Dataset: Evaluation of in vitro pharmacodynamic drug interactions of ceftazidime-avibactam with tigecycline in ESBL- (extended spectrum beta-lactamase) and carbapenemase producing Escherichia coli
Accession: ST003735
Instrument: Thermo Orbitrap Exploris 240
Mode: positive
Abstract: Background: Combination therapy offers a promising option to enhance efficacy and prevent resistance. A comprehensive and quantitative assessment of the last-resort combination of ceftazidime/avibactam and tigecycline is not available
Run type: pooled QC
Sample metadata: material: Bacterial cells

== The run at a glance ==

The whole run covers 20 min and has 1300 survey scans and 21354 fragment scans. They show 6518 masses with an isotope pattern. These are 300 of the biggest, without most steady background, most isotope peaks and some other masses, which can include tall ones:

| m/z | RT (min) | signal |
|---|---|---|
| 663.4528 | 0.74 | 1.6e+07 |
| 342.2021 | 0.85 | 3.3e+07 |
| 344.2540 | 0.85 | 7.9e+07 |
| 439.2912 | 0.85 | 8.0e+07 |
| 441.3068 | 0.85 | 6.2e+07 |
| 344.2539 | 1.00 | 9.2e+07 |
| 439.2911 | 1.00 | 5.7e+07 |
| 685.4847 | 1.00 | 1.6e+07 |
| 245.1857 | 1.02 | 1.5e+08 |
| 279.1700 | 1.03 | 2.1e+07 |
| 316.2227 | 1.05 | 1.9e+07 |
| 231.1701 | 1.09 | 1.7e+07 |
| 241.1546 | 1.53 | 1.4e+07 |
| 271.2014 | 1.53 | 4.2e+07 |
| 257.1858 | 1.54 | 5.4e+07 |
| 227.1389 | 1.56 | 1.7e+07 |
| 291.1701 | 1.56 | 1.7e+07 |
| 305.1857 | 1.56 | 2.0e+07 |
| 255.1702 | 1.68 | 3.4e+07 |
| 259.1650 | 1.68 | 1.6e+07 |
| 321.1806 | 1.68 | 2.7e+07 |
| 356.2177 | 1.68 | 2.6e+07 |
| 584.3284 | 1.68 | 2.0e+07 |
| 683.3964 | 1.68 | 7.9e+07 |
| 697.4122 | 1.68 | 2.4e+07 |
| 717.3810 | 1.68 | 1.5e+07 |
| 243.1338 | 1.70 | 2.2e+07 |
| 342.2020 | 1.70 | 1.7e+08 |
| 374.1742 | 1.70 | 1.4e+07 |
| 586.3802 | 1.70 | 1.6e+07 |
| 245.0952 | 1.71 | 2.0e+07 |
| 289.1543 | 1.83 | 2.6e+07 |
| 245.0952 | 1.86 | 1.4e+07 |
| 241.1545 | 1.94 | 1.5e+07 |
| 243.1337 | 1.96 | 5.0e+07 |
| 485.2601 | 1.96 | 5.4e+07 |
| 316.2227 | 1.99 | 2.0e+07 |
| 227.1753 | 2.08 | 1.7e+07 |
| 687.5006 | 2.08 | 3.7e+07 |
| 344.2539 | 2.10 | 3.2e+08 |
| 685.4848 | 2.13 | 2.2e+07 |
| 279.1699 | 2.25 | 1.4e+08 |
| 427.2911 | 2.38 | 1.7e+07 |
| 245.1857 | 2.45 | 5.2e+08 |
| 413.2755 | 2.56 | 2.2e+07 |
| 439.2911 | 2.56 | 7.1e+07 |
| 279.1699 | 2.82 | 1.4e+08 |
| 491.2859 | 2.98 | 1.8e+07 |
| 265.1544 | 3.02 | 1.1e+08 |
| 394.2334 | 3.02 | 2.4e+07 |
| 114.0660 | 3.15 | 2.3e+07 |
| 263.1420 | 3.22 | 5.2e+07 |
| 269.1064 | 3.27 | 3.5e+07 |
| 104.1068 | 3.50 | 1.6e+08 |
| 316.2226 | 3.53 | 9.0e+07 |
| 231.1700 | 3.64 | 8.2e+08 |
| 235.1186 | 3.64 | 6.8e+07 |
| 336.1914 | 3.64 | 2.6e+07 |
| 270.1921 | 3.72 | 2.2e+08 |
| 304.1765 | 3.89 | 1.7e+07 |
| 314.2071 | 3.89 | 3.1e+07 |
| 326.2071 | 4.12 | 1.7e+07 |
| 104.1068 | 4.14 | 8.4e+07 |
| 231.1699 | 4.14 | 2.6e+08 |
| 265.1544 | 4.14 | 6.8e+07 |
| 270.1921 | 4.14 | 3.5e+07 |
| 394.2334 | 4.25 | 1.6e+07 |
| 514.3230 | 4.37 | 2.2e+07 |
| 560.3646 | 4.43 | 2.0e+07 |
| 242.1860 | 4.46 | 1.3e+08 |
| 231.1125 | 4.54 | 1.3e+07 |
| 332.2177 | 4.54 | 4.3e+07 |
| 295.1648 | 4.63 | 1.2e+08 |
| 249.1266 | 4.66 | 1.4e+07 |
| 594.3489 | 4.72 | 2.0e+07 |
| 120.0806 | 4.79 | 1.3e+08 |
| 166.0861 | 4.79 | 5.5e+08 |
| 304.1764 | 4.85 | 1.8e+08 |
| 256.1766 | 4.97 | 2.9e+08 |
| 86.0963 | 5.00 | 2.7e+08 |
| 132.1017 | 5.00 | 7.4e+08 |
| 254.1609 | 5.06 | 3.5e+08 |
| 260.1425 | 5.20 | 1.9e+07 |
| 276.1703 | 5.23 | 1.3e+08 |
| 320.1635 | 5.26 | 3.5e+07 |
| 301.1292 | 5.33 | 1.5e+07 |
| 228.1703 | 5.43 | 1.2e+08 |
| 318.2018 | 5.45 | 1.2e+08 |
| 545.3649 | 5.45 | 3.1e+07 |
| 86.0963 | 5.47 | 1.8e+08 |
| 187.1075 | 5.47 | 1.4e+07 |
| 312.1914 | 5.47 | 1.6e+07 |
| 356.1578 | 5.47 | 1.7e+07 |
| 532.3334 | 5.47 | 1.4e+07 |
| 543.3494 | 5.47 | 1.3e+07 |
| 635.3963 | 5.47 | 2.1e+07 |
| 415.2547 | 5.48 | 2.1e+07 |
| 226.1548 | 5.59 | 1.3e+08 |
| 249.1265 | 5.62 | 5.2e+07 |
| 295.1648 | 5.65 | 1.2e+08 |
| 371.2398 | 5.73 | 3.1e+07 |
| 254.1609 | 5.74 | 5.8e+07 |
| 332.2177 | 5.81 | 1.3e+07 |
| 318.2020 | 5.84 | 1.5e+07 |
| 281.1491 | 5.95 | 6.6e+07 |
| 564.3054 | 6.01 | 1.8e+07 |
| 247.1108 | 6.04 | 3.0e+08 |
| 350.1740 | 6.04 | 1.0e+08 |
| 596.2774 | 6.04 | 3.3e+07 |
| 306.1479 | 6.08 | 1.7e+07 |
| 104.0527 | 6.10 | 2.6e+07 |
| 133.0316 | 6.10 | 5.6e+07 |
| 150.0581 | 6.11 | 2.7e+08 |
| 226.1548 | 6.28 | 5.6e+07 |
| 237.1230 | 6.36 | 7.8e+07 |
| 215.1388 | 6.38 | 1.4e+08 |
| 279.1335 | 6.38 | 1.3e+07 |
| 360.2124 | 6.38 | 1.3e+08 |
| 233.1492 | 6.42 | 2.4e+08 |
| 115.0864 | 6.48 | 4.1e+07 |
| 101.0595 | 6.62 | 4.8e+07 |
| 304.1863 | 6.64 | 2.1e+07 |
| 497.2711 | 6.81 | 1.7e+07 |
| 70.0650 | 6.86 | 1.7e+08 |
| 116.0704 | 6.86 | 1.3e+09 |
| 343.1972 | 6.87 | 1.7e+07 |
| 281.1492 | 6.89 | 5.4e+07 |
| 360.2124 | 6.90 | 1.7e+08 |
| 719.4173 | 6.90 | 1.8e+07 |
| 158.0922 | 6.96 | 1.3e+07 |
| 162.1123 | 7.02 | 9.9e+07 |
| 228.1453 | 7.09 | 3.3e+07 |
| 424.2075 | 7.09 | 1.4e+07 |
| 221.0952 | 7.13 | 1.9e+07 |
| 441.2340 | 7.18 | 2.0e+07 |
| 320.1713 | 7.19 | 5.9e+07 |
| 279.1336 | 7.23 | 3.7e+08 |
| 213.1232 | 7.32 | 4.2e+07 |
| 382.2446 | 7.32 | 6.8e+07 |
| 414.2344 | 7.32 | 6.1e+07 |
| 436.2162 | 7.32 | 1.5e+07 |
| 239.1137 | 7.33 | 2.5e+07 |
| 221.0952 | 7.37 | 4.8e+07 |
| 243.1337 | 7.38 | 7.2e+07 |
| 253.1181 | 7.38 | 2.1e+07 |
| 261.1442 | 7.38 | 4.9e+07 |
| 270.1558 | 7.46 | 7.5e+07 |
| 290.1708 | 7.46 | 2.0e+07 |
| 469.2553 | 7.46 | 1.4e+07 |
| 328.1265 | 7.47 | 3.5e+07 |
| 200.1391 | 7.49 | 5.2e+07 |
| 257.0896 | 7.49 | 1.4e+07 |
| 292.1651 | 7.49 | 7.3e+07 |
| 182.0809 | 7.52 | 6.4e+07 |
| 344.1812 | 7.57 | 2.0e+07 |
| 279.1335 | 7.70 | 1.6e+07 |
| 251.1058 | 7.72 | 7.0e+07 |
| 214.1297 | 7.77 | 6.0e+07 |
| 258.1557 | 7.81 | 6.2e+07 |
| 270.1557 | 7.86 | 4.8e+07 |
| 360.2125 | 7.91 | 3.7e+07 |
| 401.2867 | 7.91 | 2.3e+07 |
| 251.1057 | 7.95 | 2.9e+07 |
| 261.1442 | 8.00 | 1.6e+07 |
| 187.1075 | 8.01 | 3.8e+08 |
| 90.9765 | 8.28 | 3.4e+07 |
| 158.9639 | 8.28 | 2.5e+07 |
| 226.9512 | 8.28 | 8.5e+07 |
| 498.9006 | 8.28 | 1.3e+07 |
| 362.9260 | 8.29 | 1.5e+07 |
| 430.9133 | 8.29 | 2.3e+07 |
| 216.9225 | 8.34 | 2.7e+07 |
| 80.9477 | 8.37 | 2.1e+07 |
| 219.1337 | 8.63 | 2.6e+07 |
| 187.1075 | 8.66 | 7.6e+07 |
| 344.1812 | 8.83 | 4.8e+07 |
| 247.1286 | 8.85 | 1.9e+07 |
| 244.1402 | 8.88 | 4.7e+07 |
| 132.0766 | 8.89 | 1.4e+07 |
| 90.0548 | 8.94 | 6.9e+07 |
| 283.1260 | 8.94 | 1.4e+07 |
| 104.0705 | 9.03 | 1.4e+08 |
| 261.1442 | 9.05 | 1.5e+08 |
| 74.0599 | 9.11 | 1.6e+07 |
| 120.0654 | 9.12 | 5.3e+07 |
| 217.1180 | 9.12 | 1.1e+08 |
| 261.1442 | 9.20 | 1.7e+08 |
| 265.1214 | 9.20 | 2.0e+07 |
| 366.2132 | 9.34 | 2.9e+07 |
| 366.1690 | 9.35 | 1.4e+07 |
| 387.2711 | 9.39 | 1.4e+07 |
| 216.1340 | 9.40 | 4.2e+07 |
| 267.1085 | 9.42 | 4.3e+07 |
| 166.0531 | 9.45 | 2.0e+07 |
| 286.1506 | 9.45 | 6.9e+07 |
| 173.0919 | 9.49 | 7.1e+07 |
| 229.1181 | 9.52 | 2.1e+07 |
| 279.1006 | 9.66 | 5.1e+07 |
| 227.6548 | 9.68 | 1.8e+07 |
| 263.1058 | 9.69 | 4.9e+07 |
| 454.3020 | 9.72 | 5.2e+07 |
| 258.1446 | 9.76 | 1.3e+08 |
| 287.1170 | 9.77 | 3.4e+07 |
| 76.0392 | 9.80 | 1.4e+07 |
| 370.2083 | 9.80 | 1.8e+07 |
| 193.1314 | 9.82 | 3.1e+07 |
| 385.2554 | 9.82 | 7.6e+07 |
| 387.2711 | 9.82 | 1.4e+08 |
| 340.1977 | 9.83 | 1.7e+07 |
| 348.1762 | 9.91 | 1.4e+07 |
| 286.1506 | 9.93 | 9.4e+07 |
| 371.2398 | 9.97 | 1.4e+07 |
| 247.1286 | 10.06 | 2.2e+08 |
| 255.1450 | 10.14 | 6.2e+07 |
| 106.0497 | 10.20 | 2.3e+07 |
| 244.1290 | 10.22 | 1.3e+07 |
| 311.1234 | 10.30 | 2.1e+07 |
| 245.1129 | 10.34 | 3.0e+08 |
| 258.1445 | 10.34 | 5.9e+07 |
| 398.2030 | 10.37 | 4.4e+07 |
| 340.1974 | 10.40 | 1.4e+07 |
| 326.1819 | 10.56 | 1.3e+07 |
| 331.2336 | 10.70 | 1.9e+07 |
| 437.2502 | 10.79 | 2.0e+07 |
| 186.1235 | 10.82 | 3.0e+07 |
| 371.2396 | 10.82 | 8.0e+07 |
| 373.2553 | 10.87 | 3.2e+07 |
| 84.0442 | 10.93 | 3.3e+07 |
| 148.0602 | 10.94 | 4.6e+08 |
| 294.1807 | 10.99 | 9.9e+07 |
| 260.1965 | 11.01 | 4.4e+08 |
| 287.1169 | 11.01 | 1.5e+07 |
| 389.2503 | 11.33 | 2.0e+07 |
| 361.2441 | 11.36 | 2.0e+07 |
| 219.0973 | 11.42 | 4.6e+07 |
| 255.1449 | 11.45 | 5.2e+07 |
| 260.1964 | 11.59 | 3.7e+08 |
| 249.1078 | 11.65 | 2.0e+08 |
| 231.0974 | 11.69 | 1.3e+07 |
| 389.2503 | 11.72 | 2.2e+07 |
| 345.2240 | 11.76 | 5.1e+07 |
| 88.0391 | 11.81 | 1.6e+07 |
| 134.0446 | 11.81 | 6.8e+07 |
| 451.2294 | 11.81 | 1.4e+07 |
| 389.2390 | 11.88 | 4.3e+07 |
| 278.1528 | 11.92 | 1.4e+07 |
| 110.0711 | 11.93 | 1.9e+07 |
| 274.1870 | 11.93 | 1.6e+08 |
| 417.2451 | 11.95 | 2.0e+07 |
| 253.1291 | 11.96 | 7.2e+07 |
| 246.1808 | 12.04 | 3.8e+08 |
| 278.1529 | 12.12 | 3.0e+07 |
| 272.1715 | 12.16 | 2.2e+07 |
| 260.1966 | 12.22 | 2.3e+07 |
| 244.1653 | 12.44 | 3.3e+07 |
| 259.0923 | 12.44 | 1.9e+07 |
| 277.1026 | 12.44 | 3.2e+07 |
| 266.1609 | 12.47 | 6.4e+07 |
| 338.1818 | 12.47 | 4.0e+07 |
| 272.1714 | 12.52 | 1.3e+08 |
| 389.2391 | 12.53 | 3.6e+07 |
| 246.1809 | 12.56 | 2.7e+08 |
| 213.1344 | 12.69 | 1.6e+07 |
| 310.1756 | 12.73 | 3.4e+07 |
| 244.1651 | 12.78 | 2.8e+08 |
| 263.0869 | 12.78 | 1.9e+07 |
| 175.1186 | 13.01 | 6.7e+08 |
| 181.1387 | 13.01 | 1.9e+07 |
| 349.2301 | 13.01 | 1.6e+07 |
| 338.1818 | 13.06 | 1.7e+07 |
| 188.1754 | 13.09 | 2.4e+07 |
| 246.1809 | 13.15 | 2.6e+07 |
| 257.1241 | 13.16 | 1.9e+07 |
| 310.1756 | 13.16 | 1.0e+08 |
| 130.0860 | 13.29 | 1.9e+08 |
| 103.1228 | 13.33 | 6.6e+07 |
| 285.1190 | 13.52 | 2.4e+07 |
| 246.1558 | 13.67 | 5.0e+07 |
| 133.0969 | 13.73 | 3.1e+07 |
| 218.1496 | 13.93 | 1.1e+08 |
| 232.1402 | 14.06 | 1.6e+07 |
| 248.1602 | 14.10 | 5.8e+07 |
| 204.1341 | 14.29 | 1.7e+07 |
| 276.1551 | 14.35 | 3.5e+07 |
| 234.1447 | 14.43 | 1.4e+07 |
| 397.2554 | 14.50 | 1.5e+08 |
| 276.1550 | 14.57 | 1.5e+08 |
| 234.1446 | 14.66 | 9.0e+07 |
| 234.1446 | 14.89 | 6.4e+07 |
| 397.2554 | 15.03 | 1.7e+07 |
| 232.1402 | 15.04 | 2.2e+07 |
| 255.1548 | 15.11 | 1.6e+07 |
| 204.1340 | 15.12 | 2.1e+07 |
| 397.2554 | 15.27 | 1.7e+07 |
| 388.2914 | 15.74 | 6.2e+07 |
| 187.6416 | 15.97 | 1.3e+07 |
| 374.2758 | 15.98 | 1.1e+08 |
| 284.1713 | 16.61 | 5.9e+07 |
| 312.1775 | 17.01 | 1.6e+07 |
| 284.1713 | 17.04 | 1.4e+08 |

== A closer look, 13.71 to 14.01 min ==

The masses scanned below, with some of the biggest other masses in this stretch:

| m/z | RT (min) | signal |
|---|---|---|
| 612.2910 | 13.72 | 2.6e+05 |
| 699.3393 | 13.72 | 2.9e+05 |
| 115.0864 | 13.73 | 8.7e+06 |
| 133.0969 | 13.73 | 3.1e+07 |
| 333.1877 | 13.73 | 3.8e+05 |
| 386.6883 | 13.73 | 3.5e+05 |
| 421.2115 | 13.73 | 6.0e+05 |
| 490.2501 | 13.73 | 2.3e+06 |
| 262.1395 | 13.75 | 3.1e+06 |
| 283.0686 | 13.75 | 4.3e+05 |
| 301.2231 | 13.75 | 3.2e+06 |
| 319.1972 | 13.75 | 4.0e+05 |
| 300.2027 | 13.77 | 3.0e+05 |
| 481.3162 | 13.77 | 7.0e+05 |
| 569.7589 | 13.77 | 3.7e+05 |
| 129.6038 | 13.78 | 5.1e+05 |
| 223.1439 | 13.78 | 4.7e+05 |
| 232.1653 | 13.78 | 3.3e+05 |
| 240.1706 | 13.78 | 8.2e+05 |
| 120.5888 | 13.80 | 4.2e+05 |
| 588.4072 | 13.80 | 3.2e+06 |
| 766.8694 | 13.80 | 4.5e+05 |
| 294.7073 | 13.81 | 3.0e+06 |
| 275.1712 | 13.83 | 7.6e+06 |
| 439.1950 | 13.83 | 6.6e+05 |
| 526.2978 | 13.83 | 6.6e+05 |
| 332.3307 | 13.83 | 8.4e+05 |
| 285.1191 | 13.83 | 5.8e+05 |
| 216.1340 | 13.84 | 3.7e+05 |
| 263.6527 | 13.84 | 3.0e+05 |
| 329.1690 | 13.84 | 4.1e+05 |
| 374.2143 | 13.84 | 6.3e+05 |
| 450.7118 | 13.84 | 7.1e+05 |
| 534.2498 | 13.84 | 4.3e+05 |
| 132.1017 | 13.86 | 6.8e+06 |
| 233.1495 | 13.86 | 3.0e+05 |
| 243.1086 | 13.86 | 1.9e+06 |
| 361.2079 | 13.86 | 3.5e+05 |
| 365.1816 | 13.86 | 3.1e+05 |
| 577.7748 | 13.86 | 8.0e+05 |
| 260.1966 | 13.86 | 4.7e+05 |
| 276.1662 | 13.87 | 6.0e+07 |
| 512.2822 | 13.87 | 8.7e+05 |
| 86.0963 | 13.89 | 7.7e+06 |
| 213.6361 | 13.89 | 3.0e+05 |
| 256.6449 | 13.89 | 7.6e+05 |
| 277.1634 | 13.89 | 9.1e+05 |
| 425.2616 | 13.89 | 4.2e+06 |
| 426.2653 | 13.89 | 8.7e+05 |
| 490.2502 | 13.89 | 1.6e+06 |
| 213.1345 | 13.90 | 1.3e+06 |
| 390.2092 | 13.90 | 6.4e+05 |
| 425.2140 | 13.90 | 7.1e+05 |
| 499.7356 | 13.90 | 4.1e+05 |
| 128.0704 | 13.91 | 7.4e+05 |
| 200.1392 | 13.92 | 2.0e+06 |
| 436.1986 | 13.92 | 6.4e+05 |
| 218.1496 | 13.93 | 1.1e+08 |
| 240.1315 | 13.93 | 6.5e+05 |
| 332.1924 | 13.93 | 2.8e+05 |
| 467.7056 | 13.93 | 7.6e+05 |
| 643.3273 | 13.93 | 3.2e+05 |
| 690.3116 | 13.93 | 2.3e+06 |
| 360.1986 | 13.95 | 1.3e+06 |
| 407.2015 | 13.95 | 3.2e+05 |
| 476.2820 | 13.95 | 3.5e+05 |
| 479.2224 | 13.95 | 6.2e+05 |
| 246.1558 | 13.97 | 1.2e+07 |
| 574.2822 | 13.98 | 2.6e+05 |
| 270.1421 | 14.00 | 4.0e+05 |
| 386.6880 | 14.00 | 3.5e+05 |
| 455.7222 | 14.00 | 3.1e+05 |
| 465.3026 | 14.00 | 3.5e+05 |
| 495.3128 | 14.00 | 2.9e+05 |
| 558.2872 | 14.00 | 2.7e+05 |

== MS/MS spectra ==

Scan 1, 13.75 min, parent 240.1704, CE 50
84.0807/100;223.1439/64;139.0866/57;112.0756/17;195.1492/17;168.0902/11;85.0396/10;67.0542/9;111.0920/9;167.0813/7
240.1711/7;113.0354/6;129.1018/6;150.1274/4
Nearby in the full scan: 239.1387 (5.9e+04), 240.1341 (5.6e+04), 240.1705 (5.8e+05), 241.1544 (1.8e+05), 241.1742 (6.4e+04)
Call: The ion is C12H22N3O2+.
Fragment ions: m/z 240.1711 precursor | m/z 223.1439 C12H19N2O2+ (NH3 lost) | m/z 195.1492 C11H19N2O+ (CH3NO lost) | m/z 167.0813 C8H11N2O2+ (C4H11N lost) | m/z 150.1274 C10H16N+ (C2H6N2O2 lost) | m/z 139.0866 C7H11N2O+ (C5H11NO lost) | m/z 129.1018 C6H13N2O+ (C6H9NO lost) | m/z 113.0354 C4H5N2O2+ (C8H17N lost) | m/z 112.0756 C6H10NO+ (C6H12N2O lost) | m/z 111.0920 C6H11N2+ (C6H11NO2 lost) | m/z 85.0396 C3H5N2O+ (C9H17NO lost) | m/z 84.0807 C5H10N+ (C7H12N2O2 lost) | m/z 67.0542 C5H7+ (C7H15N3O2 lost)

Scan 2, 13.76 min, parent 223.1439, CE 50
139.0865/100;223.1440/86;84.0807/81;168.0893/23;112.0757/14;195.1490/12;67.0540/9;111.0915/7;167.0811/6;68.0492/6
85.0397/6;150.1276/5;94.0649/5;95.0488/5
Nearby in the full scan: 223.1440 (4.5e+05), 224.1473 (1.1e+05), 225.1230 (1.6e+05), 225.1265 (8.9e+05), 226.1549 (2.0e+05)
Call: Comes out with scan 1, which has this ion among its fragments, so it may be a piece formed before the scan. Without that clue: The ion is C12H19N2O2+.
Fragment ions: m/z 223.1440 precursor | m/z 195.1490 C11H19N2O+ (CO lost) | m/z 168.0893 C8H12N2O2+• | m/z 167.0811 C8H11N2O2+ (C4H8 lost) | m/z 150.1276 C10H16N+ (C2H3NO2 lost) | m/z 139.0865 C7H11N2O+ (C5H8O lost) | m/z 112.0757 C6H10NO+ (C6H9NO lost) | m/z 111.0915 C6H11N2+ (C6H8O2 lost) | m/z 95.0488 C6H7O+ (C6H12N2O lost) | m/z 94.0649 C6H8N+ (C6H11NO2 lost) | m/z 85.0397 C3H5N2O+ (C9H14O lost) | m/z 84.0807 C5H10N+ (C7H9NO2 lost) | m/z 68.0492 C4H6N+ (C8H13NO2 lost) | m/z 67.0540 C5H7+ (C7H12N2O2 lost)

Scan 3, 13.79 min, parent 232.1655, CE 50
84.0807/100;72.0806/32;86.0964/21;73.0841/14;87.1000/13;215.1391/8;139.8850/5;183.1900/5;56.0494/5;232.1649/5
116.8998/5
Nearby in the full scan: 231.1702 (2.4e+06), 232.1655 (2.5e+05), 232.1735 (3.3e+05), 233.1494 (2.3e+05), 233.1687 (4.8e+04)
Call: The ion is C10H22N3O3+.
Fragment ions: m/z 232.1649 precursor | m/z 215.1391 C10H19N2O3+ (NH3 lost) | m/z 86.0964 C5H12N+ (C5H10N2O3 lost) | m/z 84.0807 C5H10N+ (C5H12N2O3 lost) | m/z 72.0806 C4H10N+ (C6H12N2O3 lost) | m/z 56.0494 C3H6N+ (C7H16N2O3 lost)

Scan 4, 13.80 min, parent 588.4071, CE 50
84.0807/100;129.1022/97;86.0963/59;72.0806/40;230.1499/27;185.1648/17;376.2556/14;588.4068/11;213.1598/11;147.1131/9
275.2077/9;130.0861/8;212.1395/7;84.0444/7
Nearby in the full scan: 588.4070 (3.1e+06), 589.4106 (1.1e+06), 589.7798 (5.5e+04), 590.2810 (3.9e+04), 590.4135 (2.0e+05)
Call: C27H54N7O7+; most likely C27H53N7O7 as [M+H]+. No structure assigned. Likely class: Polypeptides.
Chance of each structure for C27H53N7O7 [M+H]+: CCC(C)C(NC(=O)C(N)C(C)C)C(=O)NC(C(=O)NC(CCCCN)C(=O)NC(CCCCN)C(=O)O)C(C)O (in silico) (15%) | not listed (85%)
Fragment ions: m/z 588.4068 precursor | m/z 376.2556 C16H34N5O5+ | m/z 275.2077 C12H27N4O3+ | m/z 230.1499 C10H20N3O3+ | m/z 213.1598 C11H21N2O2+ | m/z 212.1395 C10H18N3O2+ | m/z 185.1648 C10H21N2O+ | m/z 147.1131 C6H15N2O2+ | m/z 130.0861 C6H12NO2+ | m/z 129.1022 C6H13N2O+ | m/z 86.0963 C5H12N+ | m/z 84.0807 C5H10N+ | m/z 84.0444 C4H6NO+ | m/z 72.0806 C4H10N+

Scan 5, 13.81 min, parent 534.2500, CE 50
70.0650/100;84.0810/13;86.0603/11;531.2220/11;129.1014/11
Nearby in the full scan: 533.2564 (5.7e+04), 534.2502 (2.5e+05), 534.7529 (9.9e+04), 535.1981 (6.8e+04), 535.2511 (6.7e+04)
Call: Low-mass fragments fit 86.0603 C4H8NO+, 84.0810 C5H10N+, 70.0650 C4H8N+. Possible markers: 70.0650 (proline immonium).

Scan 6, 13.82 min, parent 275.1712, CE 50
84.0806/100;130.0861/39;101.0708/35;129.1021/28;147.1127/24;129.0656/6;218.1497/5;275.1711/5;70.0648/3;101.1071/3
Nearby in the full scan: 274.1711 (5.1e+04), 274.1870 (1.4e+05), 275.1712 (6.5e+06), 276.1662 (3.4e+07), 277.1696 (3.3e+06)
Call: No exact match. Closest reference: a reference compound, NC(CCCCNC(=O)CCC(N)C(=O)O)C(=O)O ([M+H]+ 276.1554), shifted by -0.9840 (+HN -O). Likely C11H22N4O4, observed as [M+H]+. The scaffold is a hypothesis.
Fragment ions: m/z 275.1711 precursor | m/z 147.1127 C6H15N2O2+ (C5H8N2O2 lost) | m/z 130.0861 C6H12NO2+ (C5H11N3O2 lost) | m/z 129.1021 C6H13N2O+ (C5H10N2O3 lost) | m/z 129.0656 C5H9N2O2+ (C6H14N2O2 lost) | m/z 101.1071 C5H13N2+ (C6H10N2O4 lost) | m/z 101.0708 C4H9N2O+ (C7H14N2O3 lost) | m/z 84.0806 C5H10N+ (C6H13N3O4 lost) | m/z 70.0648 C4H8N+

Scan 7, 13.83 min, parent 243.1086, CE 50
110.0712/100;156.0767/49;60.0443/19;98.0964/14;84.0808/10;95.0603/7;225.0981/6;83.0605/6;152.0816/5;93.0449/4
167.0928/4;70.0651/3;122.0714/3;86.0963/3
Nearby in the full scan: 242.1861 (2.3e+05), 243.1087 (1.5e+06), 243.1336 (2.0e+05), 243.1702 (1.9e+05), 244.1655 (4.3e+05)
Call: [M+H]+ of Ser-His (C9H14N4O4); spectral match. NC(CO)C(=O)NC(Cc1cnc[nH]1)C(=O)O.
Fragment ions: m/z 225.0981 C9H13N4O3+ (H2O lost) | m/z 167.0928 C7H11N4O+ (C2H4O3 lost) | m/z 156.0767 C6H10N3O2+ (*NC(Cc1cnc[nH]1)C(=O)O) | m/z 152.0816 C7H10N3O+ (C2H5NO3 lost) | m/z 122.0714 C6H8N3+ (C3H7NO4 lost) | m/z 110.0712 C5H8N3+ histidine immonium | m/z 95.0603 C5H7N2+ (C4H8N2O4 lost) | m/z 83.0605 C4H7N2+ (*Cc1cnc[nH]1) | m/z 60.0443 C2H6NO+ (C7H9N3O3 lost)

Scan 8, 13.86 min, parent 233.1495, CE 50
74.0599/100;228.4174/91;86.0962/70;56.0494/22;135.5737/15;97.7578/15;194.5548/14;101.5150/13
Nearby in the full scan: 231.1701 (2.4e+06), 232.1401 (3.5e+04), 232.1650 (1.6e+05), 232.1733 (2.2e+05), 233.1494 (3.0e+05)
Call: C10H21N2O4+; most likely C10H20N2O4 as [M+H]+. No structure assigned. Likely class: Carboxylic acids and derivatives.
Chance of each structure for C10H20N2O4 [M+H]+: Threonylleucine, CC(C)CC(NC(=O)C(N)C(C)O)C(=O)O (11%) | Thr-Ile, CCC(C)C(NC(=O)C(N)C(C)O)C(=O)O (5%) | not listed (84%)
Fragment ions: m/z 86.0962 C5H12N+ (C5H9NO4 lost) | m/z 74.0599 C3H8NO+ (C7H13NO3 lost) | m/z 56.0494 C3H6N+ (C7H15NO4 lost)

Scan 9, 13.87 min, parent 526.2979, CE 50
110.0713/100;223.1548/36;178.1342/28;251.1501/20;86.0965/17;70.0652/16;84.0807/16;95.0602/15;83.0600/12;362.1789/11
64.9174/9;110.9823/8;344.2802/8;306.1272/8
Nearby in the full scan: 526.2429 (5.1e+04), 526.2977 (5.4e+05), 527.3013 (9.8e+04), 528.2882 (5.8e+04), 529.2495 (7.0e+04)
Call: C23H40N7O7+; most likely C23H39N7O7 as [M+H]+. No structure assigned.
Chance of each structure for C23H39N7O7 [M+H]+: CCC(C)C(NC(=O)C(N)Cc1cnc[nH]1)C(=O)NC(CCCCN)C(=O)NC(CCC(=O)O)C(=O)O (8%) | CCC(C)C(NC(=O)C(N)Cc1cnc[nH]1)C(=O)NC(CCC(=O)O)C(=O)NC(CCCCN)C(=O)O (in silico) (4%) | CC(C)CC(NC(=O)C(N)Cc1cnc[nH]1)C(=O)NC(CCC(=O)O)C(=O)NC(CCCCN)C(=O)O (in silico) (3%) | not listed (85%)
Fragment ions: m/z 362.1789 C12H24N7O6+ (C11H16O lost) | m/z 251.1501 C12H19N4O2+ | m/z 223.1548 C11H19N4O+ | m/z 178.1342 C10H16N3+ | m/z 110.0713 C5H8N3+ | m/z 95.0602 C5H7N2+ | m/z 86.0965 C5H12N+ | m/z 84.0807 C5H10N+ | m/z 83.0600 C4H7N2+ | m/z 70.0652 C4H8N+

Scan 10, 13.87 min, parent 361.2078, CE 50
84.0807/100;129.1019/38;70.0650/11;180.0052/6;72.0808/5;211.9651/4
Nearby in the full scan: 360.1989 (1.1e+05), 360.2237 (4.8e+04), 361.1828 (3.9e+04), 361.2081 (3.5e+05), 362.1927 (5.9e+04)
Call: Tentatively Lys-Val-Asp, CC(C)C(NC(=O)C(N)CCCCN)C(=O)NC(CC(=O)O)C(=O)O or a related isomer (C15H28N4O6, [M+H]+).
Chance of each structure for C15H28N4O6 [M+H]+: Lys-Val-Asp, CC(C)C(NC(=O)C(N)CCCCN)C(=O)NC(CC(=O)O)C(=O)O (31%) | not listed (69%)
Fragment ions: m/z 129.1019 C6H13N2O+ | m/z 84.0807 C5H10N+ | m/z 72.0808 C4H10N+ | m/z 70.0650 C4H8N+

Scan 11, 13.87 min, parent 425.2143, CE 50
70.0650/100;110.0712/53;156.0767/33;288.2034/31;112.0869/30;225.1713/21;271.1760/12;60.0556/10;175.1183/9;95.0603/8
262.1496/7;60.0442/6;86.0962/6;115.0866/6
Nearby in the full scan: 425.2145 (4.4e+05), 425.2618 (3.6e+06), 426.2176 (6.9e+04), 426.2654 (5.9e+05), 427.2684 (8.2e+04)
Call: C18H29N6O6+; most likely C18H28N6O6 as [M+H]+. No structure assigned.
Fragment ions: m/z 288.2034 C12H26N5O3+ (C6H3NO3 lost) | m/z 271.1760 C12H23N4O3+ (C6H6N2O3 lost) | m/z 225.1713 C11H21N4O+ | m/z 175.1183 C6H15N4O2+ | m/z 156.0767 C6H10N3O2+ | m/z 115.0866 C5H11N2O+ | m/z 112.0869 C5H10N3+ | m/z 110.0712 C5H8N3+ | m/z 95.0603 C5H7N2+ | m/z 86.0962 C5H12N+ | m/z 70.0650 C4H8N+ | m/z 60.0442 C2H6NO+

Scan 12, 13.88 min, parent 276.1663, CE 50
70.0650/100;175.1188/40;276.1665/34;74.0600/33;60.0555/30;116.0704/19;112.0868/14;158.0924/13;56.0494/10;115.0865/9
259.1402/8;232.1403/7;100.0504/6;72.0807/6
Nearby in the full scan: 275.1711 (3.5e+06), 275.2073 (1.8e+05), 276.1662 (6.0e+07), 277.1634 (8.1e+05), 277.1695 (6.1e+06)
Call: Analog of Valylarginine (CC(C)C(N)C(=O)NC(CCCN=C(N)N)C(=O)O); mass difference +1.9793, +O -CH2. That gives C10H21N5O4 ([M+H]+). The formula is firmer than the structure.
Fragment ions: m/z 276.1665 precursor | m/z 259.1402 C10H19N4O4+ (NH3 lost) | m/z 175.1188 C6H15N4O2+ (C4H7NO2 lost) | m/z 158.0924 C6H12N3O2+ (C4H10N2O2 lost) | m/z 116.0704 C5H10NO2+ (C5H12N4O2 lost) | m/z 115.0865 C5H11N2O+ (C5H11N3O3 lost) | m/z 112.0868 C5H10N3+ (C5H12N2O4 lost) | m/z 74.0600 C3H8NO+ | m/z 72.0807 C4H10N+ | m/z 70.0650 C4H8N+

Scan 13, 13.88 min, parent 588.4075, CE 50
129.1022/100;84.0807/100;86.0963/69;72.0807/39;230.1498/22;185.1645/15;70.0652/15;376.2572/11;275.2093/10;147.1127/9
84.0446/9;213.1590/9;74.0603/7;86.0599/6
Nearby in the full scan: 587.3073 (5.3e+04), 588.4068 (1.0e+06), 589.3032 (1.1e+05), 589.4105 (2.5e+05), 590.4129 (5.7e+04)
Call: C27H54N7O7+; most likely C27H53N7O7 as [M+H]+. No structure assigned. Likely class: Polypeptides.
Chance of each structure for C27H53N7O7 [M+H]+: CCC(C)C(NC(=O)C(N)C(C)C)C(=O)NC(C(=O)NC(CCCCN)C(=O)NC(CCCCN)C(=O)O)C(C)O (in silico) (15%) | not listed (85%)
Fragment ions: m/z 230.1498 C10H20N3O3+ | m/z 213.1590 C11H21N2O2+ | m/z 185.1645 C10H21N2O+ | m/z 147.1127 C6H15N2O2+ | m/z 129.1022 C6H13N2O+ | m/z 86.0963 C5H12N+ | m/z 86.0599 C4H8NO+ | m/z 84.0807 C5H10N+ | m/z 84.0446 C4H6NO+ | m/z 74.0603 C3H8NO+ | m/z 72.0807 C4H10N+ | m/z 70.0652 C4H8N+

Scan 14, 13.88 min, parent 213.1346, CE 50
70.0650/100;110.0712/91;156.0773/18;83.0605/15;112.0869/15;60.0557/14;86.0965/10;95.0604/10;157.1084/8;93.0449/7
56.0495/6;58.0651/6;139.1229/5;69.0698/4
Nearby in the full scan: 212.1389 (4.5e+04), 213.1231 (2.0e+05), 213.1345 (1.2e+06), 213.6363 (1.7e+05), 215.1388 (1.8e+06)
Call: C9H17N4O2+; most likely C9H16N4O2 as [M+H]+. No structure assigned. Likely class: Carboxylic acids and derivatives.
Fragment ions: m/z 157.1084 C6H13N4O+ (C3H4O lost) | m/z 156.0773 C6H10N3O2+ (C3H7N lost) | m/z 139.1229 C8H15N2+ (CH2N2O2 lost) | m/z 112.0869 C5H10N3+ (C4H7NO2 lost) | m/z 110.0712 C5H8N3+ (C4H9NO2 lost) | m/z 95.0604 C5H7N2+ (C4H10N2O2 lost) | m/z 93.0449 C5H5N2+ (C4H12N2O2 lost) | m/z 86.0965 C5H12N+ (C4H5N3O2 lost) | m/z 83.0605 C4H7N2+ (C5H10N2O2 lost) | m/z 70.0650 C4H8N+ (C5H9N3O2 lost) | m/z 69.0698 C5H9+ (C4H8N4O2 lost) | m/z 58.0651 C3H8N+ (C6H9N3O2 lost) | m/z 56.0495 C3H6N+ (C6H11N3O2 lost)

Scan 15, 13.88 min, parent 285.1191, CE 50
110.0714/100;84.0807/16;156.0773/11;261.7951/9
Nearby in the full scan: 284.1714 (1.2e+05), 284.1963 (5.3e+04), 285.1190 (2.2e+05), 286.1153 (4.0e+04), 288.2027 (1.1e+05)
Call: C11H17N4O5+; most likely C11H16N4O5 as [M+H]+. No structure assigned. Likely class: Carboxylic acids and derivatives.
Chance of each structure for C11H16N4O5 [M+H]+: Histidylglutamic acid, NC(Cc1c[nH]cn1)C(=O)NC(CCC(=O)O)C(=O)O (13%) | gamma-Glu-His, NC(CCC(=O)NC(Cc1cnc[nH]1)C(=O)O)C(=O)O (13%) | not listed (74%)
Fragment ions: m/z 156.0773 C6H10N3O2+ (C5H7NO3 lost) | m/z 110.0714 C5H8N3+ (C6H9NO5 lost) | m/z 84.0807 C5H10N+

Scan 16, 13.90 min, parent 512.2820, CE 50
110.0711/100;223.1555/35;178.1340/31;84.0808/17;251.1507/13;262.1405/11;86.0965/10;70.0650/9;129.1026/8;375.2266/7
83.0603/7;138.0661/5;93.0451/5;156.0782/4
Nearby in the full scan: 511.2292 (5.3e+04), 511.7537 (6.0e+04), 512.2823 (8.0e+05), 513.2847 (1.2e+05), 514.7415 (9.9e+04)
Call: C22H38N7O7+; most likely C22H37N7O7 as [M+H]+. No structure assigned. Likely class: Polypeptides.
Chance of each structure for C22H37N7O7 [M+H]+: CCC(C)C(NC(=O)C(N)Cc1cnc[nH]1)C(=O)NC(CCCCN)C(=O)NC(CC(=O)O)C(=O)O (in silico) (6%) | CC(C)CC(NC(=O)C(N)Cc1cnc[nH]1)C(=O)NC(CCCCN)C(=O)NC(CC(=O)O)C(=O)O (in silico) (4%) | not listed (90%)
Fragment ions: m/z 262.1405 C11H16N7O+ | m/z 251.1507 C12H19N4O2+ | m/z 223.1555 C11H19N4O+ | m/z 178.1340 C10H16N3+ | m/z 138.0661 C6H8N3O+ | m/z 129.1026 C6H13N2O+ | m/z 110.0711 C5H8N3+ | m/z 93.0451 C5H5N2+ | m/z 86.0965 C5H12N+ | m/z 84.0808 C5H10N+ | m/z 83.0603 C4H7N2+ | m/z 70.0650 C4H8N+

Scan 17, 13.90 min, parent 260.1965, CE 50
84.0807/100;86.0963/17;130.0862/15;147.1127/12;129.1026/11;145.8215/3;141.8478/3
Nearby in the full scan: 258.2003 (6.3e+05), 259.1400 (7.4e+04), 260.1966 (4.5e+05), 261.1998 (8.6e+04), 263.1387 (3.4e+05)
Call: [M+H]+, C12H25N3O3, CC(C)CC(NC(=O)C(N)CCCCN)C(=O)O, H-Lys-Leu-OH [level 2] The isomer Lysyl-Isoleucine (CCC(C)C(NC(=O)C(N)CCCCN)C(=O)O) fits about as well. (Carboxylic acids and derivatives).
Fragment ions: m/z 147.1127 C6H15N2O2+ (C6H11NO lost) | m/z 130.0862 C6H12NO2+ (C6H14N2O lost) | m/z 129.1026 C6H13N2O+ (C6H13NO2 lost) | m/z 86.0963 C5H12N+ (C7H14N2O3 lost) | m/z 84.0807 C5H10N+ (C7H16N2O3 lost)

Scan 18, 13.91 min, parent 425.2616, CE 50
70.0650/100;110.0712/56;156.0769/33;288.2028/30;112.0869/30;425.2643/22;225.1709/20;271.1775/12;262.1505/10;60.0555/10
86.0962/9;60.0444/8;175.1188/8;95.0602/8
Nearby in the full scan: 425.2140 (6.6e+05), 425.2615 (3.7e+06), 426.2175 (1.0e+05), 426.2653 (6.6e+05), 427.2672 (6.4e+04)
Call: Elutes with scan 14, and the two masses fit one molecule, C9H16N4O2, as [M+H]+ there and [2M+H]+ here. Without that clue: Tentatively CC(C)CC(NC(=O)C(N)CCCN=C(N)N)C(=O)NC(Cc1cnc[nH]1)C(=O)O or a related isomer (C18H32N8O4, [M+H]+). Likely class: Polypeptides.
Chance of each structure for C18H32N8O4 [M+H]+: CC(C)CC(NC(=O)C(N)CCCN=C(N)N)C(=O)NC(Cc1cnc[nH]1)C(=O)O (13%) | CCC(C)C(NC(=O)C(N)CCCN=C(N)N)C(=O)NC(Cc1cnc[nH]1)C(=O)O (6%) | not listed (81%)
Fragment ions: m/z 425.2643 precursor | m/z 288.2028 C12H26N5O3+ (C6H7N3O lost) | m/z 262.1505 C9H20N5O4+ (C9H13N3 lost) | m/z 225.1709 C11H21N4O+ | m/z 175.1188 C6H15N4O2+ | m/z 156.0769 C6H10N3O2+ | m/z 112.0869 C5H10N3+ | m/z 110.0712 C5H8N3+ | m/z 95.0602 C5H7N2+ | m/z 86.0962 C5H12N+ | m/z 70.0650 C4H8N+ | m/z 60.0444 C2H6NO+

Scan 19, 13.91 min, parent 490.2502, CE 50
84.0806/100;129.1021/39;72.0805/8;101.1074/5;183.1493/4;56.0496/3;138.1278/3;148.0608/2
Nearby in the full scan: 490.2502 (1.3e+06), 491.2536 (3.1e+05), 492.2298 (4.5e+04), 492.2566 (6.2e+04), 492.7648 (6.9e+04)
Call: The ion is C20H36N5O9+.
Fragment ions: m/z 183.1493 C10H19N2O+ | m/z 129.1021 C6H13N2O+ | m/z 101.1074 C5H13N2+ | m/z 84.0806 C5H10N+ | m/z 72.0805 C4H10N+

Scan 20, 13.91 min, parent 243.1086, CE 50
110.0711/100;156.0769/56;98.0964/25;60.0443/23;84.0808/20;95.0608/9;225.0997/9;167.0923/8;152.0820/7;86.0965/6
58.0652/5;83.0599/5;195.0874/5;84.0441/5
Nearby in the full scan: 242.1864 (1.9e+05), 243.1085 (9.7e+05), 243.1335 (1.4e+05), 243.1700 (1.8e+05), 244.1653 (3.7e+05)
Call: C9H14N4O4, [M+H]+: Ser-His or an isomer (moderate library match). NC(CO)C(=O)NC(Cc1cnc[nH]1)C(=O)O.
Fragment ions: m/z 195.0874 C8H11N4O2+ (CH4O2 lost) | m/z 167.0923 C7H11N4O+ (C2H4O3 lost) | m/z 156.0769 C6H10N3O2+ (C3H5NO2 lost) | m/z 152.0820 C7H10N3O+ (C2H5NO3 lost) | m/z 110.0711 C5H8N3+ (C4H7NO4 lost) | m/z 95.0608 C5H7N2+ (C4H8N2O4 lost) | m/z 83.0599 C4H7N2+ (C5H8N2O4 lost) | m/z 60.0443 C2H6NO+ (C7H9N3O3 lost)

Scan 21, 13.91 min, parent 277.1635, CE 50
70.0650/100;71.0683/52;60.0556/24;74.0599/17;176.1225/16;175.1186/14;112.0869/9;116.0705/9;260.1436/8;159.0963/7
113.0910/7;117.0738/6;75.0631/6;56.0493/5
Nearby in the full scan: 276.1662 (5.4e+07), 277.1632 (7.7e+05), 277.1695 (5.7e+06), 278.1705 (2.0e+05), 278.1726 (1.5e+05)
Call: Low-mass fragments fit 116.0705 C5H10NO2+, 112.0869 C5H10N3+, 74.0599 C3H8NO+, 70.0650 C4H8N+, 56.0493 C3H6N+. Possible markers: 70.0650 (proline immonium). The spectrum may be mixed.

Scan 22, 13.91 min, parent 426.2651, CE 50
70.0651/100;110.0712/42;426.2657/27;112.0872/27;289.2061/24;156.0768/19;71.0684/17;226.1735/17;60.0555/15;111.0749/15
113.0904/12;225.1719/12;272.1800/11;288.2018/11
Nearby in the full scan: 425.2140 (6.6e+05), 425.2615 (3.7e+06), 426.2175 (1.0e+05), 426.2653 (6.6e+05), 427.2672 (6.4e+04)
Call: Tentatively CCC(C)C(NC(=O)C(N)CCCN=C(N)N)C(=O)NC(Cc1cnc[nH]1)C(=O)O or a related isomer (C18H32N8O4, [M+H]+). The selected precursor is its M+1 isotope peak.

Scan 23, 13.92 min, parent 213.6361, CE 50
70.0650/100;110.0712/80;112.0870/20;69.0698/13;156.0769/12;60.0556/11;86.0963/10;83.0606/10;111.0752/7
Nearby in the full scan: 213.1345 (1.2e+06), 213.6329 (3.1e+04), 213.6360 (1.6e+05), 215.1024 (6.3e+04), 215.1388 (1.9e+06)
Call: Unassigned.

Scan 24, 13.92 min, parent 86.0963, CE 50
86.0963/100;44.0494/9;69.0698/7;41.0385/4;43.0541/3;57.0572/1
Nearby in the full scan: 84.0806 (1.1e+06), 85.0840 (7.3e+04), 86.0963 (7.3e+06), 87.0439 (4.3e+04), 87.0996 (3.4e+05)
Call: The ion is C5H12N+.
Fragment ions: m/z 86.0963 precursor | m/z 69.0698 C5H9+ (NH3 lost) | m/z 44.0494 C2H6N+ (C3H6 lost) | m/z 43.0541 C3H7+ (C2H5N lost) | m/z 41.0385 C3H5+ (C2H7N lost)

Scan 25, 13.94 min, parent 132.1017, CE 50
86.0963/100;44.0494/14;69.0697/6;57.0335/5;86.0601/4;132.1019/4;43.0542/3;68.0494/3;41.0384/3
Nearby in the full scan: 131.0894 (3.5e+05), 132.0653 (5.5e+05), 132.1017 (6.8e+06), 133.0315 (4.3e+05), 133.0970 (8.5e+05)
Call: Formula C6H13NO2, ion [M+H]+. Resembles Leucine (CC(C)CC(N)C(=O)O) but not peak for peak; possibly an isomer. Could also be Norleucine (CCCCC(N)C(=O)O). Compound class: Organic acids and derivatives / Carboxylic acids and derivatives.
Fragment ions: m/z 132.1019 precursor | m/z 86.0963 C5H12N+ (CH2O2 lost) | m/z 69.0697 C5H9+ (CH5NO2 lost) | m/z 44.0494 C2H6N+ (C4H8O2 lost) | m/z 43.0542 C3H7+ (C3H7NO2 lost) | m/z 41.0384 C3H5+ (C3H9NO2 lost)

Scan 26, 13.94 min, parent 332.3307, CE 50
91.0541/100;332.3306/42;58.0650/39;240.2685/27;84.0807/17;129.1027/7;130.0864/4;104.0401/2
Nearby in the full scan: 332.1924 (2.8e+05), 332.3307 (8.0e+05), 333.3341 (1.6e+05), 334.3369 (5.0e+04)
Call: The ion is C23H42N+. Likely class: Benzene and substituted derivatives.
Fragment ions: m/z 332.3306 precursor | m/z 240.2685 C16H34N+ (C7H8 lost) | m/z 91.0541 C7H7+ | m/z 84.0807 C5H10N+ | m/z 58.0650 C3H8N+

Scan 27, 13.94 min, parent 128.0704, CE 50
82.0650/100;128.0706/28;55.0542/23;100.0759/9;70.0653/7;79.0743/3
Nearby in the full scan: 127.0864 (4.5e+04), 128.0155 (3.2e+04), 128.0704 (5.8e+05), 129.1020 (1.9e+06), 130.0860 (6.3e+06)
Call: The ion is C6H10NO2+.
Chance of each structure: O=C(O)C1=NCCCC1 as [M+H]+ (31%) | Isoguvacine, O=C(O)C1=CCNCC1 as [M+H]+ (7%) | O=C(O)C1CCC(O)CN1 as [M+H-H2O]+ (4%) | 4-Methylene-proline, C=C1CNC(C(=O)O)C1 as [M+H]+ (4%) | not listed (54%)
Fragment ions: m/z 128.0706 precursor | m/z 100.0759 C5H10NO+ (CO lost) | m/z 82.0650 C5H8N+ (CH2O2 lost) | m/z 70.0653 C4H8N+ (C2H2O2 lost) | m/z 55.0542 C4H7+ (C2H3NO2 lost)

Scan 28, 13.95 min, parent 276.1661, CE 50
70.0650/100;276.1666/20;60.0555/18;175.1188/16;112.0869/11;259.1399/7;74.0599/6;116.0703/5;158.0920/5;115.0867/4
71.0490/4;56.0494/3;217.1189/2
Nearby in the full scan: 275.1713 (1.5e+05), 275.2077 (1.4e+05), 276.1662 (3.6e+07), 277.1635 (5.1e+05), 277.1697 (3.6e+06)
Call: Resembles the [M+H]+ spectrum of Valylarginine (CC(C)C(N)C(=O)NC(CCCN=C(N)N)C(=O)O, m/z 274.1874); the precursor differs by +O -CH2. Formula C10H21N5O4, [M+H]+. The formula is firmer than the structure.
Fragment ions: m/z 276.1666 precursor | m/z 259.1399 C10H19N4O4+ (NH3 lost) | m/z 217.1189 C9H17N2O4+ (CH5N3 lost) | m/z 175.1188 C6H15N4O2+ (C4H7NO2 lost) | m/z 158.0920 C6H12N3O2+ (C4H10N2O2 lost) | m/z 116.0703 C5H10NO2+ (C5H12N4O2 lost) | m/z 115.0867 C5H11N2O+ (C5H11N3O3 lost) | m/z 112.0869 C5H10N3+ (C5H12N2O4 lost) | m/z 74.0599 C3H8NO+ | m/z 70.0650 C4H8N+

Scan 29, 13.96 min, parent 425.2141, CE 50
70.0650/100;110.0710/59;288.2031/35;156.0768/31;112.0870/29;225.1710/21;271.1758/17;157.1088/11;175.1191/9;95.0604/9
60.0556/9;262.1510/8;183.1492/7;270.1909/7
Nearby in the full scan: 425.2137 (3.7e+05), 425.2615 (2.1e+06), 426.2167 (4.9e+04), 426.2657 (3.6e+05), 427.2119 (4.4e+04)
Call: C18H29N6O6+; most likely C18H28N6O6 as [M+H]+. No structure assigned.
Fragment ions: m/z 288.2031 C12H26N5O3+ (C6H3NO3 lost) | m/z 271.1758 C12H23N4O3+ (C6H6N2O3 lost) | m/z 262.1510 C9H20N5O4+ (C9H9NO2 lost) | m/z 225.1710 C11H21N4O+ | m/z 183.1492 C10H19N2O+ | m/z 175.1191 C6H15N4O2+ | m/z 157.1088 C6H13N4O+ | m/z 156.0768 C6H10N3O2+ | m/z 112.0870 C5H10N3+ | m/z 110.0710 C5H8N3+ | m/z 95.0604 C5H7N2+ | m/z 70.0650 C4H8N+

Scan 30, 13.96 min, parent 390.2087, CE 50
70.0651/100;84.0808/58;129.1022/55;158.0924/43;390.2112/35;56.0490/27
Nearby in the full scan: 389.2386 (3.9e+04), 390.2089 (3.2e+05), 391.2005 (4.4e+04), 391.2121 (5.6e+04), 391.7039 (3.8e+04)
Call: C14H28N7O6+; most likely C14H27N7O6 as [M+H]+. No structure assigned. Likely class: Polypeptides. This scan alone may not settle the call.
Fragment ions: m/z 390.2112 precursor | m/z 158.0924 C6H12N3O2+ | m/z 129.1022 C6H13N2O+ | m/z 84.0808 C5H10N+ | m/z 70.0651 C4H8N+ | m/z 56.0490 C3H6N+

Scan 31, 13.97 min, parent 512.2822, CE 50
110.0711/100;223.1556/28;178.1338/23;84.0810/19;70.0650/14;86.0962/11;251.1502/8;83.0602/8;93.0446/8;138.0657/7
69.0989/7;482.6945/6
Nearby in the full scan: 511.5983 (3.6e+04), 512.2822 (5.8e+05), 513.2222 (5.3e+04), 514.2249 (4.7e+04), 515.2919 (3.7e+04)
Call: C22H38N7O7+; most likely C22H37N7O7 as [M+H]+. No structure assigned. Likely class: Polypeptides.
Chance of each structure for C22H37N7O7 [M+H]+: CCC(C)C(NC(=O)C(N)Cc1cnc[nH]1)C(=O)NC(CCCCN)C(=O)NC(CC(=O)O)C(=O)O (in silico) (6%) | CC(C)CC(NC(=O)C(N)Cc1cnc[nH]1)C(=O)NC(CCCCN)C(=O)NC(CC(=O)O)C(=O)O (in silico) (4%) | not listed (90%)
Fragment ions: m/z 251.1502 C12H19N4O2+ | m/z 223.1556 C11H19N4O+ | m/z 178.1338 C10H16N3+ | m/z 138.0657 C6H8N3O+ | m/z 110.0711 C5H8N3+ | m/z 93.0446 C5H5N2+ | m/z 86.0962 C5H12N+ | m/z 84.0810 C5H10N+ | m/z 83.0602 C4H7N2+ | m/z 70.0650 C4H8N+

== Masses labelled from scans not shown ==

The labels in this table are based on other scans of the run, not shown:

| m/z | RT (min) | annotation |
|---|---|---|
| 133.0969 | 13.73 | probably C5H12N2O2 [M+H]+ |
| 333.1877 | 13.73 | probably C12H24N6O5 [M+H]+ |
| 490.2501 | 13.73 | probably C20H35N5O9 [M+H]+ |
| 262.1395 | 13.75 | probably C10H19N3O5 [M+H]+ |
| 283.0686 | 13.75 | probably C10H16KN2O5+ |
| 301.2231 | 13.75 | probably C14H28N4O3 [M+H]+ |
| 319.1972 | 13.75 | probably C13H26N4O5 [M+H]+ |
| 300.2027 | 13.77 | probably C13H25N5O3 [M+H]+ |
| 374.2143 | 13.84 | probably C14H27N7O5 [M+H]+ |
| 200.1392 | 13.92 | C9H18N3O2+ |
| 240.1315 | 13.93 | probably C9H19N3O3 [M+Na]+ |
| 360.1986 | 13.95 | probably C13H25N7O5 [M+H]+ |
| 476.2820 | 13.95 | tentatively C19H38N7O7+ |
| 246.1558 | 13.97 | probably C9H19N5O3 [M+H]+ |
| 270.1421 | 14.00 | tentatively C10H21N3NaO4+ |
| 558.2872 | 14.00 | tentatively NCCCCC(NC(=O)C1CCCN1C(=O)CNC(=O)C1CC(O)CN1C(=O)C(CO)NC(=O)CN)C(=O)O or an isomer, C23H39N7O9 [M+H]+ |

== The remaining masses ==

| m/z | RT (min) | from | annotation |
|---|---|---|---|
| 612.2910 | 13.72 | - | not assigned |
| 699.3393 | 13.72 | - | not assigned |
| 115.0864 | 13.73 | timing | probably [M+H-H2O]+ of the molecule that gives 133.0969 (C5H12N2O2) |
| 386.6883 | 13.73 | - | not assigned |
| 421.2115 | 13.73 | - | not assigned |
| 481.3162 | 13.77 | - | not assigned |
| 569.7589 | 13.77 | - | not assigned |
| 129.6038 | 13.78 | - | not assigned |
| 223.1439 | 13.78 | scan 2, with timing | C12H19N2O2+, probably an in-source fragment of the molecule that gives 240.1706 (C12H22N3O2+) |
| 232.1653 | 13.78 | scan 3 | C10H22N3O3+ |
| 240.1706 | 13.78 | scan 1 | C12H22N3O2+ |
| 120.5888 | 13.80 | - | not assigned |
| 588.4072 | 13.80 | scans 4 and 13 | probably C27H53N7O7 [M+H]+ |
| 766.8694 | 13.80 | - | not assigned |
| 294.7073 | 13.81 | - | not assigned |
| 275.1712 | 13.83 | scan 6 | probably C11H22N4O4 [M+H]+ |
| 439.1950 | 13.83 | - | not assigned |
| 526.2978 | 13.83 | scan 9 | probably C23H39N7O7 [M+H]+ |
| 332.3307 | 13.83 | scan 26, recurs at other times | C23H42N+ (perhaps background, or a peak's tail) |
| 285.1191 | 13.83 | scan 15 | probably C11H16N4O5 [M+H]+ |
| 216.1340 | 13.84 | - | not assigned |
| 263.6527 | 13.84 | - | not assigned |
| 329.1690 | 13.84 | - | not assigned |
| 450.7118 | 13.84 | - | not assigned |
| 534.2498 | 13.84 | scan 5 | not assigned |
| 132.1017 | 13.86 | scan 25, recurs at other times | tentatively Leucine or an isomer, C6H13NO2 [M+H]+ (perhaps background, or a peak's tail) |
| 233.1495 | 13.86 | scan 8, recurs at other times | probably C10H20N2O4 [M+H]+ (perhaps background, or a peak's tail) |
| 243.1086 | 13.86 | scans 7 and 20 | putatively Ser-His, C9H14N4O4 [M+H]+ |
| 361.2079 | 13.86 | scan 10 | tentatively Lys-Val-Asp or an isomer, C15H28N4O6 [M+H]+ |
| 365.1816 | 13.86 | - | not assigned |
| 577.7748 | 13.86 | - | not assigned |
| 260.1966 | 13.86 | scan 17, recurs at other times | putatively H-Lys-Leu-OH or an isomer, C12H25N3O3 [M+H]+ (perhaps background, or a peak's tail) |
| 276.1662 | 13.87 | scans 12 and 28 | probably C10H21N5O4 [M+H]+ |
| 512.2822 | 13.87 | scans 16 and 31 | probably C22H37N7O7 [M+H]+ |
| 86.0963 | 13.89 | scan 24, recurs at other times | C5H12N+ (perhaps background, or a peak's tail) |
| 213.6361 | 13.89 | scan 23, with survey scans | probably an isotope peak of 213.1345 |
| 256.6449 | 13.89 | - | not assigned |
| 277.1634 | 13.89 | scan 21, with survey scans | probably an isotope peak of 276.1662 |
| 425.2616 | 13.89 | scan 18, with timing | tentatively CC(C)CC(NC(=O)C(N)CCCN=C(N)N)C(=O)NC(Cc1cnc[nH]1)C(=O)O or an isomer, C18H32N8O4 [M+H]+, though it may just be [2M+H]+ of the molecule that gives 213.1345 (C9H16N4O2) |
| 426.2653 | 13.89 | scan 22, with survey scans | probably an isotope peak of 425.2616 |
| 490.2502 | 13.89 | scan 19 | C20H36N5O9+ |
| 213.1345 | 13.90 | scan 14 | probably C9H16N4O2 [M+H]+ |
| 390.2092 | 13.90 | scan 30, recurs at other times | probably C14H27N7O6 [M+H]+ (perhaps background, or a peak's tail) |
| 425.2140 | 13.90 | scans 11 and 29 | probably C18H28N6O6 [M+H]+ |
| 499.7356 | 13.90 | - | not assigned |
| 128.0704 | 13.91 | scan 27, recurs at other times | C6H10NO2+ (perhaps background, or a peak's tail) |
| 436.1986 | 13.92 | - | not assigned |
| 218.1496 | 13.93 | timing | probably [M+H]+ of the molecule that gives 240.1315 (C9H19N3O3) |
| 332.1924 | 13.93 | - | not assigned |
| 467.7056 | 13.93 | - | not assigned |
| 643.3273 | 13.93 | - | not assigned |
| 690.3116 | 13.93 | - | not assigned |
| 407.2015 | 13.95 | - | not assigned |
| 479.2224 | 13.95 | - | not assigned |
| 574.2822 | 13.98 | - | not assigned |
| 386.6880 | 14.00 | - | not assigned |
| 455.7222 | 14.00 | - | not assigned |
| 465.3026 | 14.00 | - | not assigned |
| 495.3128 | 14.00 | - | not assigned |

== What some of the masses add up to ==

- At 13.73 min, 2 masses probably come from one molecule, C5H12N2O2: 133.0969 [M+H]+ and 115.0864 [M+H-H2O]+.
- At 13.93 min, 2 masses probably come from one molecule, C9H19N3O3: 240.1315 [M+Na]+ and 218.1496 [M+H]+.